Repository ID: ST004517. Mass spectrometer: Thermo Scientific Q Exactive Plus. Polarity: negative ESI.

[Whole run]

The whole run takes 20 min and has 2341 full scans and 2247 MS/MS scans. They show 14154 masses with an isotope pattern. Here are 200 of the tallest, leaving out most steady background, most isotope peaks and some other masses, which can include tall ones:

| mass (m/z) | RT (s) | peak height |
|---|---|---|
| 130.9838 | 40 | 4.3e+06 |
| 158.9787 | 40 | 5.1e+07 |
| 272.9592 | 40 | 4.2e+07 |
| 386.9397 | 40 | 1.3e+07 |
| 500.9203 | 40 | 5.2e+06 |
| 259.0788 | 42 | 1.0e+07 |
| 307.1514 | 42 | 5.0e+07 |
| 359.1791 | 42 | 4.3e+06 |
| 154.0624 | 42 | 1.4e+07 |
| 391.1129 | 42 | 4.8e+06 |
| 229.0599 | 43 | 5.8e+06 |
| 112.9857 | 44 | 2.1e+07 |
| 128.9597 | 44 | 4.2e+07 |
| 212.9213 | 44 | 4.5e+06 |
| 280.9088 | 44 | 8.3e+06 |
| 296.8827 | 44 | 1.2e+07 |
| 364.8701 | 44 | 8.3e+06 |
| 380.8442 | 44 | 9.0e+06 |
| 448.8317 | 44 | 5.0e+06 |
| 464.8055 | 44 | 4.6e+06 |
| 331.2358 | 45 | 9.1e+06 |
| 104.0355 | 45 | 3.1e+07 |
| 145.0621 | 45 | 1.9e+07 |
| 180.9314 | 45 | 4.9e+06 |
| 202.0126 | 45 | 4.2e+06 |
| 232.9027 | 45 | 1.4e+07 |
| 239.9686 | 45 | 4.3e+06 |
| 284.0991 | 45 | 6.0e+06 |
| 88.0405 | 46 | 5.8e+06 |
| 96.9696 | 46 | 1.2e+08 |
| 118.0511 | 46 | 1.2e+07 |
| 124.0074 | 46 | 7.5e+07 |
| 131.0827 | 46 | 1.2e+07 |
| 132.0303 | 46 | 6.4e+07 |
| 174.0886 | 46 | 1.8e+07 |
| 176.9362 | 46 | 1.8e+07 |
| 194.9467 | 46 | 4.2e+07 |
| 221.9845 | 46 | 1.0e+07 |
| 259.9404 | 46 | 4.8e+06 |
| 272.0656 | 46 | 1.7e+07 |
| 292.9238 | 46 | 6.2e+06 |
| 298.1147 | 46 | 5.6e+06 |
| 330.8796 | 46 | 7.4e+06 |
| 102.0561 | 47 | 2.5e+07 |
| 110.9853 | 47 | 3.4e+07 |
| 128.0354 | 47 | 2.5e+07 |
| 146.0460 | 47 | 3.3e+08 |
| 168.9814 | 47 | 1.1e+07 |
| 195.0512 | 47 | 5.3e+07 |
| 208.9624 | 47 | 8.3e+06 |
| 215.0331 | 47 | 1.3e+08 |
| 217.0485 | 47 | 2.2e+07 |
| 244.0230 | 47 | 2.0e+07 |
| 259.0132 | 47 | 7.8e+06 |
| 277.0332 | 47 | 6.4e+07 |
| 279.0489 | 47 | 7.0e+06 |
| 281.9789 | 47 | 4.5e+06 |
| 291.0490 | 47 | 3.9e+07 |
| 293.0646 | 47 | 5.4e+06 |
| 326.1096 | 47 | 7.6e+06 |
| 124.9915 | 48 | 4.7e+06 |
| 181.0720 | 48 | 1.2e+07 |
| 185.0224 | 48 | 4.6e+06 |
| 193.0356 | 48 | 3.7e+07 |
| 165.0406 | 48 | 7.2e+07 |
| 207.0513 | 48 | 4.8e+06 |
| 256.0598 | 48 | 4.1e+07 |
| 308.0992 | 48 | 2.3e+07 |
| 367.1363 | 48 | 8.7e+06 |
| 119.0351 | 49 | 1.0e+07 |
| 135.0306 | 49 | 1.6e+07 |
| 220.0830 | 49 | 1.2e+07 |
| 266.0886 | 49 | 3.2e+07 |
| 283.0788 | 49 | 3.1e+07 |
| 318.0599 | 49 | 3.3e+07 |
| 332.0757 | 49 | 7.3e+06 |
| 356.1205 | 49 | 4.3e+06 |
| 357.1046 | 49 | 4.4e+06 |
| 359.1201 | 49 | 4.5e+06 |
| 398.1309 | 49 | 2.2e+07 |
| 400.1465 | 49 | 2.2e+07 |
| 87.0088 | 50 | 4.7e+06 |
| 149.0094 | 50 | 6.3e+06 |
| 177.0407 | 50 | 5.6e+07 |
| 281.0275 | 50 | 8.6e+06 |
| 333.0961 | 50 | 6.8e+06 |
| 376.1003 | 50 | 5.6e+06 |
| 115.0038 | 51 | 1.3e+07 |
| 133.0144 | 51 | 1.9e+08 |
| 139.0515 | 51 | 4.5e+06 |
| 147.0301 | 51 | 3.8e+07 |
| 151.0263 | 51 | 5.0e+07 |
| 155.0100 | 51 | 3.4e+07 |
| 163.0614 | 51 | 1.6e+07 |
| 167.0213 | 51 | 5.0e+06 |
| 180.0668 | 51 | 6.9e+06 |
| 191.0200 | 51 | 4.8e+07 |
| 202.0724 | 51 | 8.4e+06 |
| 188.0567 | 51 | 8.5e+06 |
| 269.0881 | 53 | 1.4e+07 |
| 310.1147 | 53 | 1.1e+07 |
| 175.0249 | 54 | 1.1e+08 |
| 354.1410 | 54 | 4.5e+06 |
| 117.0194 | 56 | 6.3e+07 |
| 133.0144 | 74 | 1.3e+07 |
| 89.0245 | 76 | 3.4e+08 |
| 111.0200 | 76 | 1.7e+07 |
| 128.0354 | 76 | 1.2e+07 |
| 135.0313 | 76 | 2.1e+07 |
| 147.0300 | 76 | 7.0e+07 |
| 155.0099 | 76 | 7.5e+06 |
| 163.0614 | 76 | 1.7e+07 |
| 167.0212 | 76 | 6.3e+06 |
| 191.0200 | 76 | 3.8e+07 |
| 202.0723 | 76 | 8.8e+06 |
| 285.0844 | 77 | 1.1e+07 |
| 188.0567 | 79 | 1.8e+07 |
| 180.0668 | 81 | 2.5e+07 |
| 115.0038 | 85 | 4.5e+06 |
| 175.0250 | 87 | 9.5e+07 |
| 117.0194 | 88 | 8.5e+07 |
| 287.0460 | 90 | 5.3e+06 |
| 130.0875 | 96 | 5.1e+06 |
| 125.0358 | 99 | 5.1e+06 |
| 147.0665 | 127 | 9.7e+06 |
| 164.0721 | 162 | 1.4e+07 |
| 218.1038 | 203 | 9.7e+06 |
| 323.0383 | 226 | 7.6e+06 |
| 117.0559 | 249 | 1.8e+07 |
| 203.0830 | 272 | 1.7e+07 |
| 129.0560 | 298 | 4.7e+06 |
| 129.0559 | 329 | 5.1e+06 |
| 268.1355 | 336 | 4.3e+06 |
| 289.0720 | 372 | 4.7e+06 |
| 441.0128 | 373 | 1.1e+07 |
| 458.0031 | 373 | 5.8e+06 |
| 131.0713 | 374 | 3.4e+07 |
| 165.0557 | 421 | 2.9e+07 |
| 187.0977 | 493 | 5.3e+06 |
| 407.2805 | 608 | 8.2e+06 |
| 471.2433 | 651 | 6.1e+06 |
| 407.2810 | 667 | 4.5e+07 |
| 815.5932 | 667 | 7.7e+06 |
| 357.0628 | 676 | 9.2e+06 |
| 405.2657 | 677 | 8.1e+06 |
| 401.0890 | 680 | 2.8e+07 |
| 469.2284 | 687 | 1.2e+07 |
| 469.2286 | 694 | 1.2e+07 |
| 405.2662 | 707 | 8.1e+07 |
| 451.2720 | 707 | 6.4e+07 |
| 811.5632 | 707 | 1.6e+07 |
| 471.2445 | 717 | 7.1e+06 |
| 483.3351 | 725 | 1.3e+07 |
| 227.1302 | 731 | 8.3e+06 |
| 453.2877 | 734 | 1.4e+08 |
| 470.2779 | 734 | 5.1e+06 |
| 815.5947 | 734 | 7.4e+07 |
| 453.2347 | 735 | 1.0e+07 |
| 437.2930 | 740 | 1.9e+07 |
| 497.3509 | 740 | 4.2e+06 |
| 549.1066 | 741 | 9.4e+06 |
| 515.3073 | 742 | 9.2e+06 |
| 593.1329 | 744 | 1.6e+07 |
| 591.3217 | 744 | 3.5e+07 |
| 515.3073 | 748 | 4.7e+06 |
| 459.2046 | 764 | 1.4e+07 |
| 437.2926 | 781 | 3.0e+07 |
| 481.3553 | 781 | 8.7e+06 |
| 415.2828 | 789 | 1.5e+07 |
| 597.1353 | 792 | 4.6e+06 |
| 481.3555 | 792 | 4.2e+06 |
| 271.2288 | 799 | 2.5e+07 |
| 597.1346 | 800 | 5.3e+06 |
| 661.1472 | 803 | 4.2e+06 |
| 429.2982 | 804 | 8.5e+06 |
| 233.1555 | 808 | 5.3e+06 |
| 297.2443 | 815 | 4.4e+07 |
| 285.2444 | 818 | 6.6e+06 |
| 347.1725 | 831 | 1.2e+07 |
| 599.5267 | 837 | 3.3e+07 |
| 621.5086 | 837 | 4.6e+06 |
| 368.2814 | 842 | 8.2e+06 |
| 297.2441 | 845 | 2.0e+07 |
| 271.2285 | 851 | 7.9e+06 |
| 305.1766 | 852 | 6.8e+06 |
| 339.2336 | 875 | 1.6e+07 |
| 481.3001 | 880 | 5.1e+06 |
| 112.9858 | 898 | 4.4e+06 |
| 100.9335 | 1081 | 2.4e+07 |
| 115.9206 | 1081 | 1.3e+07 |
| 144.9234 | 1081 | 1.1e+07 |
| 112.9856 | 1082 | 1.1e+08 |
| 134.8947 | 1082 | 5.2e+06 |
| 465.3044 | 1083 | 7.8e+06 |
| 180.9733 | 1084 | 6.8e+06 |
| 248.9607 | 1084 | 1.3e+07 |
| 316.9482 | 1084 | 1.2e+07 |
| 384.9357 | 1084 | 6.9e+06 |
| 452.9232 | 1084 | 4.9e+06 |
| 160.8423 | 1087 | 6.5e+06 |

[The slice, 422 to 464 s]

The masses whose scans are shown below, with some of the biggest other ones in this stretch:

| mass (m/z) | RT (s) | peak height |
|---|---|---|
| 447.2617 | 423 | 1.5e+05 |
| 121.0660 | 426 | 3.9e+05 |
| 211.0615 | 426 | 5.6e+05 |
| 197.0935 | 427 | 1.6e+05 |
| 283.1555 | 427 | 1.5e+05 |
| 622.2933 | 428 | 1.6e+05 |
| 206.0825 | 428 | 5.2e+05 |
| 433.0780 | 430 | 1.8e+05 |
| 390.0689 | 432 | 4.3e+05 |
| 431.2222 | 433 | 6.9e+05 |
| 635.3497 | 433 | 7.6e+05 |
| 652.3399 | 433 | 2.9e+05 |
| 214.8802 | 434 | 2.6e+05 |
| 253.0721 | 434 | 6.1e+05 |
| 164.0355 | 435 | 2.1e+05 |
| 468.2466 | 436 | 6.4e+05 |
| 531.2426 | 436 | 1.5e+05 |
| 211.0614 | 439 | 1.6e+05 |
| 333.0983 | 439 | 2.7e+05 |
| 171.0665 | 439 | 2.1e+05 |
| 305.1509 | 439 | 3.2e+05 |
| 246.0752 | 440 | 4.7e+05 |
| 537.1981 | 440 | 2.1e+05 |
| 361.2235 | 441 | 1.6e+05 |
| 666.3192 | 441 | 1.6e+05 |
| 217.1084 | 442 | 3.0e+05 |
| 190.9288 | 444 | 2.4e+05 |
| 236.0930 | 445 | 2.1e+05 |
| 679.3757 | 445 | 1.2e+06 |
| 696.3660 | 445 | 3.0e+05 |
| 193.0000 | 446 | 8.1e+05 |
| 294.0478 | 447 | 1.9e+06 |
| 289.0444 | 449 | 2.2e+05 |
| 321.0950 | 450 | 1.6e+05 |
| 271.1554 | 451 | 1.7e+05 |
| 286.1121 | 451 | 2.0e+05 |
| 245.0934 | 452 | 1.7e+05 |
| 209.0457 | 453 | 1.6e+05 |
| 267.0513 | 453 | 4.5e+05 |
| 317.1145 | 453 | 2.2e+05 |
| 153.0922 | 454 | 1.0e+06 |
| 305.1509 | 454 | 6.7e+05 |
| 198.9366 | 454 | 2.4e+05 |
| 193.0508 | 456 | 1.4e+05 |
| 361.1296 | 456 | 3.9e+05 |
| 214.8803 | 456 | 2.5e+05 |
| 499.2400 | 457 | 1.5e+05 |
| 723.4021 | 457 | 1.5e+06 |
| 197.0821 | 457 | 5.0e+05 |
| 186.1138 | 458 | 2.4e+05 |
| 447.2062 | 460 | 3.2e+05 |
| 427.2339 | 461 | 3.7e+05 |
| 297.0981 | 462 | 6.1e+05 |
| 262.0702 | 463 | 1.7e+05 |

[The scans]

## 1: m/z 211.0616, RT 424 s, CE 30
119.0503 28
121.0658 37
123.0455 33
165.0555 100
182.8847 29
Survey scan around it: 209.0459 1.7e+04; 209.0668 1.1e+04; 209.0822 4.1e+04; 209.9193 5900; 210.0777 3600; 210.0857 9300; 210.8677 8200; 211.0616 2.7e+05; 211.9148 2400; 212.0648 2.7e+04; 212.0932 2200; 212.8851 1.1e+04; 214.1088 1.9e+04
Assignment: Composition C10H11O5-; not identified further. Class: Phenylpropanoic acids.
Annotated peaks: 119.0503 C8H7O- loss of C2H4O4; 121.0658 C8H9O- loss of C2H2O4; 123.0455 C7H7O2- loss of C3H4O3; 165.0555 C9H9O3- loss of CH2O2

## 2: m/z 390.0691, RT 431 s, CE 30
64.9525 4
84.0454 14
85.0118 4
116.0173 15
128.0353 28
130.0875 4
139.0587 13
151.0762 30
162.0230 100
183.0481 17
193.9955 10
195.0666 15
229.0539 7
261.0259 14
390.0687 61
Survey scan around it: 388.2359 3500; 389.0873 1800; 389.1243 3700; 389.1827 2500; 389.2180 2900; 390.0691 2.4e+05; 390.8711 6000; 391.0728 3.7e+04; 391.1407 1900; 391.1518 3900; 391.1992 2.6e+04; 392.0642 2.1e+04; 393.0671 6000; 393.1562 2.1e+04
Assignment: Losses from the precursor: C5H7NO3 to 261.0259. Tentative formulas, best first: C15H20NO7S2- 0.33; C17H17N3O4PS- 0.15. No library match.

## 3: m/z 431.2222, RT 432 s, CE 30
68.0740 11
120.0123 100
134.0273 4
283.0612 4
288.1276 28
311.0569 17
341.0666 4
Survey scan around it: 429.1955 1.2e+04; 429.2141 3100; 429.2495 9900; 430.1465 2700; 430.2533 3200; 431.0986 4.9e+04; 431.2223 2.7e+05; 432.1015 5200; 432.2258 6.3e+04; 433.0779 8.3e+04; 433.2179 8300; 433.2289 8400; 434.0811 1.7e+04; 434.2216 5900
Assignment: Tentative formulas, best first: C20H35N2O6S- 0.35. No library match.

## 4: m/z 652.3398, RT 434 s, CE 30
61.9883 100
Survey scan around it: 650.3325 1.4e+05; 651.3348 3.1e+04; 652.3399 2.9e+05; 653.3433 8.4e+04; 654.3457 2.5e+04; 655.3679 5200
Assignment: Tentative formulas, best first: C39H46N3O6- 0.40. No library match.

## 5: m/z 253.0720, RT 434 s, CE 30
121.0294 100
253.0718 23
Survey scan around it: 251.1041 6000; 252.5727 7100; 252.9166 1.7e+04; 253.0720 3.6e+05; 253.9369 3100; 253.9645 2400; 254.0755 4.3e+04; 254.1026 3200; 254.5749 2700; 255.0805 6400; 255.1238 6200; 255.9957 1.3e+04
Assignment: Best ion formula, uncertain: C12H13O6-.
Annotated peaks: 121.0294 C7H5O2-; 253.0718 precursor
Candidates for C12H14O6 [M-H]-, with the chance of each: [(2R,3S,4S)-3,4,5-trihydroxyoxolan-2-yl]methyl benzoate, O=C(OCC1OC(O)C(O)C1O)c1ccccc1 (0.14); O=Cc1ccc(OC2OC(CO)C(O)C2O)cc1 (0.04); O=C(OC1C(O)OC(CO)C1O)c1ccccc1 (0.04); not listed (0.78)

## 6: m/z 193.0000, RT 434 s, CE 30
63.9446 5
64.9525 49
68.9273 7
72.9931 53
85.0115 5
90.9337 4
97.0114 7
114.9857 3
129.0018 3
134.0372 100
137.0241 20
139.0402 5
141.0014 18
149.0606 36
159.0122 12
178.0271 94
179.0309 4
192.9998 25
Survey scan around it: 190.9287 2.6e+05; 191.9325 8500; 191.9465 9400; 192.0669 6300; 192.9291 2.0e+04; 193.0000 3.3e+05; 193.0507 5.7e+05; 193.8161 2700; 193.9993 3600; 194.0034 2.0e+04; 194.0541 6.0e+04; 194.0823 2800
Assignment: No confident formula. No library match. The spectrum may be mixed.

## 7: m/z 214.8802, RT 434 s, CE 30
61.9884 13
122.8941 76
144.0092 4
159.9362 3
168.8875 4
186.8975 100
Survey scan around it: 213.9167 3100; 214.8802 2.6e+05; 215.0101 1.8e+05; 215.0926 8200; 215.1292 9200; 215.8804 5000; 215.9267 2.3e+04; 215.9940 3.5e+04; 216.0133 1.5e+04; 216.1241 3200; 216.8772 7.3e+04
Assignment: Reads as inorganic or metal-containing ion.

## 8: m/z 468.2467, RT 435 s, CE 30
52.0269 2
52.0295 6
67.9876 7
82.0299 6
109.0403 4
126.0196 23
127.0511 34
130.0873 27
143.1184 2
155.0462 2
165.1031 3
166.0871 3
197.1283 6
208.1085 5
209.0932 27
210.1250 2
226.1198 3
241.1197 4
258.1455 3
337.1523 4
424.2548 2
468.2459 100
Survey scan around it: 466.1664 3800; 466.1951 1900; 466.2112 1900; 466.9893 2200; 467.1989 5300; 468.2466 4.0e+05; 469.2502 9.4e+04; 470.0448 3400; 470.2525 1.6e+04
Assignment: C21H34N5O7-; most likely C21H35N5O7 as [M-H]-. No structure assigned. Class: Polypeptides.
Annotated peaks: 82.0299 C4H4NO-; 109.0403 C5H5N2O-; 126.0196 C5H4NO3-; 127.0511 C5H7N2O2-; 130.0873 C6H12NO2-; 143.1184 C7H15N2O-; 155.0462 C6H7N2O3-; 165.1031 C9H13N2O-; 166.0871 C9H12NO2-; 197.1283 C8H15N5O-•; 208.1085 C10H14N3O2-; 209.0932 C10H13N2O3-; 210.1250 C10H16N3O2-; 226.1198 C10H16N3O3-; 241.1197 C11H17N2O4-; 258.1455 C11H20N3O4-; 337.1523 C15H21N4O5-; 468.2459 precursor

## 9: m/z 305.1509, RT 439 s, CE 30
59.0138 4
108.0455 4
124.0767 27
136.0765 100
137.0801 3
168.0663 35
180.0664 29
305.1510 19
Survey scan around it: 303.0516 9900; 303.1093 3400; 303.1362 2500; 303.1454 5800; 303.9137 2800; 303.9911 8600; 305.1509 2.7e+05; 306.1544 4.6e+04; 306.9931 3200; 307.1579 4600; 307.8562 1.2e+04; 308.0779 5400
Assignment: Composition C16H21N2O4-; not identified further.
Annotated peaks: 59.0138 C2H3O2-; 124.0767 C7H10NO-; 136.0765 C8H10NO-; 168.0663 C8H10NO3-; 180.0664 C9H10NO3-; 305.1510 precursor

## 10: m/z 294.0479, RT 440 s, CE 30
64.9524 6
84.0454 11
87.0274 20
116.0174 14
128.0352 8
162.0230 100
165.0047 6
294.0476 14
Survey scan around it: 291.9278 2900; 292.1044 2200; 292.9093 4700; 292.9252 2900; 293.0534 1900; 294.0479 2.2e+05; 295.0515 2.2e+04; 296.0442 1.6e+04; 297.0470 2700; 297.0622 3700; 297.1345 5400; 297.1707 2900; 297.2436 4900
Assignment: Tentative formulas, best first: C10H16NO5S2- 0.42. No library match.

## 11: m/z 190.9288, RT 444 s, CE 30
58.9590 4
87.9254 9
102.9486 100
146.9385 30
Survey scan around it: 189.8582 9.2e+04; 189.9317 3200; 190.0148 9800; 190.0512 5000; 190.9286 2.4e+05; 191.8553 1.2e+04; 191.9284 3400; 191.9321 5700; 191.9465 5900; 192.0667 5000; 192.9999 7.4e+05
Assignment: Reads as inorganic or metal-containing ion.

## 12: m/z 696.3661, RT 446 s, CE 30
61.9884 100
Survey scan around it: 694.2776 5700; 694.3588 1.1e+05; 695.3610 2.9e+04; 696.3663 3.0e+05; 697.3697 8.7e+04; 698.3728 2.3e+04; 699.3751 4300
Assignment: Tentative formulas, best first: C41H50N3O7- 0.27. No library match.

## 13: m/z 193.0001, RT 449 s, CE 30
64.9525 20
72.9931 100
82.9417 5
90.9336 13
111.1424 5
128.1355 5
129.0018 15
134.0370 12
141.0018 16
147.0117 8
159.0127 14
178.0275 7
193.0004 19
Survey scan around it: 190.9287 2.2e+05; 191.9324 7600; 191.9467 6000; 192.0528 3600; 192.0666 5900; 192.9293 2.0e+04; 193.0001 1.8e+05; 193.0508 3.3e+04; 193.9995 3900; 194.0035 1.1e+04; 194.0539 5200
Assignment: C6H9O3S2- fits the precursor's mass; [M-H]- of C6H10O3S2. Structure not assigned.
Annotated peaks: 64.9525 HS2-; 72.9931 C2HO3-; 129.0018 C5H5O2S- loss of CH4OS; 141.0018 C6H5O2S-; 147.0117 C5H7O3S- loss of CH2S; 159.0127 C6H7O3S- loss of H2S; 193.0004 precursor

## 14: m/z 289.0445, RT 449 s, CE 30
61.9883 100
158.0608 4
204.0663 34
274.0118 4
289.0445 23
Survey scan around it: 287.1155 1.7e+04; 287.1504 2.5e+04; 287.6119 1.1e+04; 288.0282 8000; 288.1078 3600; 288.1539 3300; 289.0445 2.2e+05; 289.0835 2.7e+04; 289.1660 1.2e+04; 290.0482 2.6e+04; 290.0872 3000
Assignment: Best ion formula, uncertain: C11H10N2NaO6-. This ion alone may not settle the call.
Annotated peaks: 158.0608 C10H8NO-; 289.0445 precursor

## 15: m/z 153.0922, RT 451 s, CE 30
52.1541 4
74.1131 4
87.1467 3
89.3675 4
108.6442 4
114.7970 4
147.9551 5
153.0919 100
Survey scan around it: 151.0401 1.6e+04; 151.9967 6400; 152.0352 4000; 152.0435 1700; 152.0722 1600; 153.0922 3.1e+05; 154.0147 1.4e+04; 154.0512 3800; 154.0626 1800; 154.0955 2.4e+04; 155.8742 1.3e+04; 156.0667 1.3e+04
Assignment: Composition C9H13O2-; not identified further. A better scan would help confirm this.

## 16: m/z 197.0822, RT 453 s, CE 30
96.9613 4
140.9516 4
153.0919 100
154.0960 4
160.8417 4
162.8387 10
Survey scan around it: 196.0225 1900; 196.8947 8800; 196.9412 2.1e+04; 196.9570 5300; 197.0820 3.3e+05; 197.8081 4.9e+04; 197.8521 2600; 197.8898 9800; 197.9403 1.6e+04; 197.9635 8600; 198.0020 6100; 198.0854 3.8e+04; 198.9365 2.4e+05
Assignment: C10H13O4-; most likely C10H14O4 as [M-H]-. No structure assigned.
Annotated peaks: 153.0919 C9H13O2- loss of CO2
Candidates for C10H14O4 [M-H]-, with the chance of each: Camphanic acid, CC12CCC(C(=O)O)(OC1=O)C2(C)C (0.06); not listed (0.94)

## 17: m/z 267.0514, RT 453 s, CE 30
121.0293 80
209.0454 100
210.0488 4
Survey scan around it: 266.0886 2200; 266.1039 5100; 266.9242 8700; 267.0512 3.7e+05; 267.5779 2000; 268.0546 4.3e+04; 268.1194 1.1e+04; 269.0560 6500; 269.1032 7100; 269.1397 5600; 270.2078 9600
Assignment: C12H11O7-; most likely C12H12O7 as [M-H]-. No structure assigned. Class: Benzene and substituted derivatives.
Annotated peaks: 121.0293 C7H5O2-; 209.0454 C10H9O5- loss of C2H2O2
Candidates for C12H12O7 [M-H]-, with the chance of each: O=C(O)COC(=O)c1ccc(C(=O)OCCO)cc1 (in silico) (0.14); not listed (0.86)

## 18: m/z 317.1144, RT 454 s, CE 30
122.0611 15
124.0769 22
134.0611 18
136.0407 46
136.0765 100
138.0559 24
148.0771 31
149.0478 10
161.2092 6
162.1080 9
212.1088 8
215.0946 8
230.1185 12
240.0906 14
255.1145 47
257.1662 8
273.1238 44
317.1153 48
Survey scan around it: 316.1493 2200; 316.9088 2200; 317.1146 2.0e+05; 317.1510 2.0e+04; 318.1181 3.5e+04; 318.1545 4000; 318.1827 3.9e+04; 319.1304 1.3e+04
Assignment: C16H17N2O5-; most likely C16H18N2O5 as [M-H]-. No structure assigned.
Annotated peaks: 122.0611 C7H8NO-; 124.0769 C7H10NO-; 134.0611 C8H8NO-; 136.0407 C7H6NO2-; 136.0765 C8H10NO-; 138.0559 C7H8NO2-; 148.0771 C9H10NO-; 149.0478 C8H7NO2-•; 212.1088 C14H14NO-; 230.1185 C14H16NO2- loss of C2HNO3; 240.0906 C14H12N2O2-•; 255.1145 C15H15N2O2- loss of CH2O3; 273.1238 C15H17N2O3- loss of CO2; 317.1153 precursor
Candidates for C16H18N2O5 [M-H]-, with the chance of each: C=CC1=C(C)C(=O)NC1(O)C=C1NC(=O)C(CCC(=O)O)=C1C (0.16); C=CC1=C(C)C(O)(C=C2NC(=O)C(CCC(=O)O)=C2C)NC1=O (0.11); C=CC1=C(C)C(=CC2(O)NC(=O)C(CCC(=O)O)=C2C)NC1=O (0.05); not listed (0.68)

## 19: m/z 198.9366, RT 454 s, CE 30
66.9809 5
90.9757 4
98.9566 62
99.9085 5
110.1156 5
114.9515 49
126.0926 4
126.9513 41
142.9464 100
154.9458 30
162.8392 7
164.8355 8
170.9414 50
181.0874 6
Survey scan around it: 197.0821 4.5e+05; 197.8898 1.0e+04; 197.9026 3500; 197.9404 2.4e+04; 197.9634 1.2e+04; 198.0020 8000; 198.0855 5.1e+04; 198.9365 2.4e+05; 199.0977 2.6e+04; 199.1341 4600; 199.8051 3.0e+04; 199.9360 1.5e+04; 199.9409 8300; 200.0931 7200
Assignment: Reads as inorganic or metal-containing ion.

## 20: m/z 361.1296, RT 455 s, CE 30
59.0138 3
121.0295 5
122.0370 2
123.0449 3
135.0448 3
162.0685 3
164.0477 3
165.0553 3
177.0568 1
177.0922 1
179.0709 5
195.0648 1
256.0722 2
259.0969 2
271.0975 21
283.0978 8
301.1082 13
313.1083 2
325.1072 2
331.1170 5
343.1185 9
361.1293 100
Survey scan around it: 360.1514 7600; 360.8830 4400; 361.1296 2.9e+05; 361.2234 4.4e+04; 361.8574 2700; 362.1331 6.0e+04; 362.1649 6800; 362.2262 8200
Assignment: Composition C19H21O7-; not identified further.
Annotated peaks: 59.0138 C2H3O2-; 121.0295 C7H5O2-; 123.0449 C7H7O2-; 135.0448 C8H7O2-; 162.0685 C10H10O2-•; 164.0477 C9H8O3-•; 165.0553 C9H9O3-; 177.0922 C11H13O2-; 179.0709 C10H11O3-; 259.0969 C15H15O4-; 271.0975 C16H15O4- loss of C3H6O3; 283.0978 C17H15O4- loss of C2H6O3; 301.1082 C17H17O5- loss of C2H4O2; 313.1083 C18H17O5- loss of CH4O2; 325.1072 C19H17O5- loss of 2 H2O; 343.1185 C19H19O6- loss of H2O; 361.1293 precursor

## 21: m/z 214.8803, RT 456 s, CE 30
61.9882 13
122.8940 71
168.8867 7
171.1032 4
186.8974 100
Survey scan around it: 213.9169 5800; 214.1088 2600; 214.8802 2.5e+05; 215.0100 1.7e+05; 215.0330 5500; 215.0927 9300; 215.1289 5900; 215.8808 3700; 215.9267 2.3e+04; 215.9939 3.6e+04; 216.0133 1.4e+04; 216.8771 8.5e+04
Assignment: Reads as inorganic or metal-containing ion.

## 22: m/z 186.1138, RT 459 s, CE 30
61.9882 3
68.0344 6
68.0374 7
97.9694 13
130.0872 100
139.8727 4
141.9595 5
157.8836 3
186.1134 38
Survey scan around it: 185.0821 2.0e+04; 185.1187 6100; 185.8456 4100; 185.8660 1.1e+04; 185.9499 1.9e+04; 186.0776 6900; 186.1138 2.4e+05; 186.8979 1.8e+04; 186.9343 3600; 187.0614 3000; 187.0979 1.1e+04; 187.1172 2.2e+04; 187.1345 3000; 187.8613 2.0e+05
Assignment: C9H16NO3-; most likely C9H17NO3 as [M-H]-. No structure assigned. Class: Carboxylic acids and derivatives. A better scan would help confirm this.
Annotated peaks: 130.0872 C6H12NO2- loss of C3H4O; 186.1134 precursor

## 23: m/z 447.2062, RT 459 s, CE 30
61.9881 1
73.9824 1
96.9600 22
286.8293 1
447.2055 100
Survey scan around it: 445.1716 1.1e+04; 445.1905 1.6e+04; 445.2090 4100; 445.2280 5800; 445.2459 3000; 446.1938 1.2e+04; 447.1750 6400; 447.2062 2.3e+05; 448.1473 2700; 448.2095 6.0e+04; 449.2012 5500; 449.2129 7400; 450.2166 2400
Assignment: Best ion formula, uncertain: C21H35O8S-.
Annotated peaks: 96.9600 HO4S-; 447.2055 precursor

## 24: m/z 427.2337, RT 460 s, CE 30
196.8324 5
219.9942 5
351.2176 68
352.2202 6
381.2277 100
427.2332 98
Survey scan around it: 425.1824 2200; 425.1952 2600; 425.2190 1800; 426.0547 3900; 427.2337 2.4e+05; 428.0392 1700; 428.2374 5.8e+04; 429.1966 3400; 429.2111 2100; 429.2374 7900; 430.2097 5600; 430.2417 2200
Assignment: Composition C22H35O8-; not identified further. Class: Steroids and steroid derivatives.
Annotated peaks: 351.2176 C20H31O5- loss of C2H4O3; 381.2277 C21H33O6- loss of CH2O2; 427.2332 precursor

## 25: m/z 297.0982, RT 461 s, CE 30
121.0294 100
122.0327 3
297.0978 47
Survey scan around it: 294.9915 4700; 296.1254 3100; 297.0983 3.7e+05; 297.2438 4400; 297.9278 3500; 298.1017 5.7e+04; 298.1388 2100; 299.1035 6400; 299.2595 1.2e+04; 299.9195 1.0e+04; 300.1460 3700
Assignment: C14H17O7-; most likely C14H18O7 as [M-H]-. No structure assigned. Class: Benzene and substituted derivatives.
Annotated peaks: 121.0294 C7H5O2-; 297.0978 precursor
Candidates for C14H18O7 [M-H]-, with the chance of each: 4-[2-[2-(2-hydroxyethoxy)ethoxy]ethoxycarbonyl]benzoic acid, O=C(O)c1ccc(C(=O)OCCOCCOCCO)cc1 (0.49); 3-[2-[2-(2-hydroxyethoxy)ethoxy]ethoxycarbonyl]benzoic acid, O=C(O)c1cccc(C(=O)OCCOCCOCCO)c1 (0.12); not listed (0.39)

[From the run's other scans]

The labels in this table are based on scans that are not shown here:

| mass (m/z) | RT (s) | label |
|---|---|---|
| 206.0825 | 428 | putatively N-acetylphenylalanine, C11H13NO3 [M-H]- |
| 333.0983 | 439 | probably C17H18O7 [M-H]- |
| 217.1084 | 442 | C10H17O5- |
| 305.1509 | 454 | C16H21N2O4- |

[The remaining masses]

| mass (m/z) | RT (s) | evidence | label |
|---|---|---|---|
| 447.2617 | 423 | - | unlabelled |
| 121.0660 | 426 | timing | probably an in-source fragment of the molecule that gives 211.0615 (C10H11O5-) |
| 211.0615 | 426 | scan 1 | C10H11O5- |
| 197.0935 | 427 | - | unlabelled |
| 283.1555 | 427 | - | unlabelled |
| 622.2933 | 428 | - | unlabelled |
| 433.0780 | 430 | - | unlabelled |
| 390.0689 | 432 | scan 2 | unlabelled |
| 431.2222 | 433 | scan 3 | unlabelled |
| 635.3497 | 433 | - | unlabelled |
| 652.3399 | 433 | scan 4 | unlabelled |
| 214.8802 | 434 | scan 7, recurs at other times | probably an inorganic or metal-containing ion (perhaps background, or a peak's tail) |
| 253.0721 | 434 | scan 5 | tentatively C12H13O6- |
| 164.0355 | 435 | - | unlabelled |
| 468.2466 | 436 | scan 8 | probably C21H35N5O7 [M-H]- |
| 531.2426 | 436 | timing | probably [M+NO3]- of the molecule that gives 468.2466 (C21H35N5O7) |
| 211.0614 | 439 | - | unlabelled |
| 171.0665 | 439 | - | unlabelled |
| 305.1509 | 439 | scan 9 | C16H21N2O4- |
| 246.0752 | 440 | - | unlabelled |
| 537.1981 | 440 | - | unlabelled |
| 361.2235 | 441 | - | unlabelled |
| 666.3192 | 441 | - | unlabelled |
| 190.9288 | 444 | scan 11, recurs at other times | probably an inorganic or metal-containing ion (perhaps background, or a peak's tail) |
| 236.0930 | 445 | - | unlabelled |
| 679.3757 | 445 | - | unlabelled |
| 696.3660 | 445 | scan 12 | unlabelled |
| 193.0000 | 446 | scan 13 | probably C6H10O3S2 [M-H]- |
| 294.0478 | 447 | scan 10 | unlabelled |
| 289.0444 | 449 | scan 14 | tentatively C11H10N2NaO6- |
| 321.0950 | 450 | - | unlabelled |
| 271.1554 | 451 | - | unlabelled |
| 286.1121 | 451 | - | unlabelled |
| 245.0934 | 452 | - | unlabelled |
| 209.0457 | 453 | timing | probably an in-source fragment of the molecule that gives 267.0513 (C12H12O7) |
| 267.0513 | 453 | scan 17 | probably C12H12O7 [M-H]- |
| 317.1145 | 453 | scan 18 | probably C16H18N2O5 [M-H]- |
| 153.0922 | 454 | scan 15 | probably C9H13O2- |
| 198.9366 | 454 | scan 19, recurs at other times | probably an inorganic or metal-containing ion (perhaps background, or a peak's tail) |
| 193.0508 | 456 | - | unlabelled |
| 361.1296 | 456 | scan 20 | C19H21O7- |
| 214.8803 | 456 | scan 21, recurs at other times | probably an inorganic or metal-containing ion (perhaps background, or a peak's tail) |
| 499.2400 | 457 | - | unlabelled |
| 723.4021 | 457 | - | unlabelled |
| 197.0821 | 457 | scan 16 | probably C10H14O4 [M-H]- |
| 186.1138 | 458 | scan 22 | probably C9H17NO3 [M-H]- |
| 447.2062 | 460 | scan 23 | tentatively C21H35O8S- |
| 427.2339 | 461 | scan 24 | C22H35O8- |
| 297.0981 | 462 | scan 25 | probably C14H18O7 [M-H]- |
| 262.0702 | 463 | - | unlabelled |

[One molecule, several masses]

- At 436 s, 2 masses probably come from one molecule, C21H35N5O7: 468.2466 [M-H]- and 531.2426 [M+NO3]-.
- At 453 s, 2 masses probably come from one molecule, C12H12O7: 267.0513 [M-H]- and 209.0457 fragment.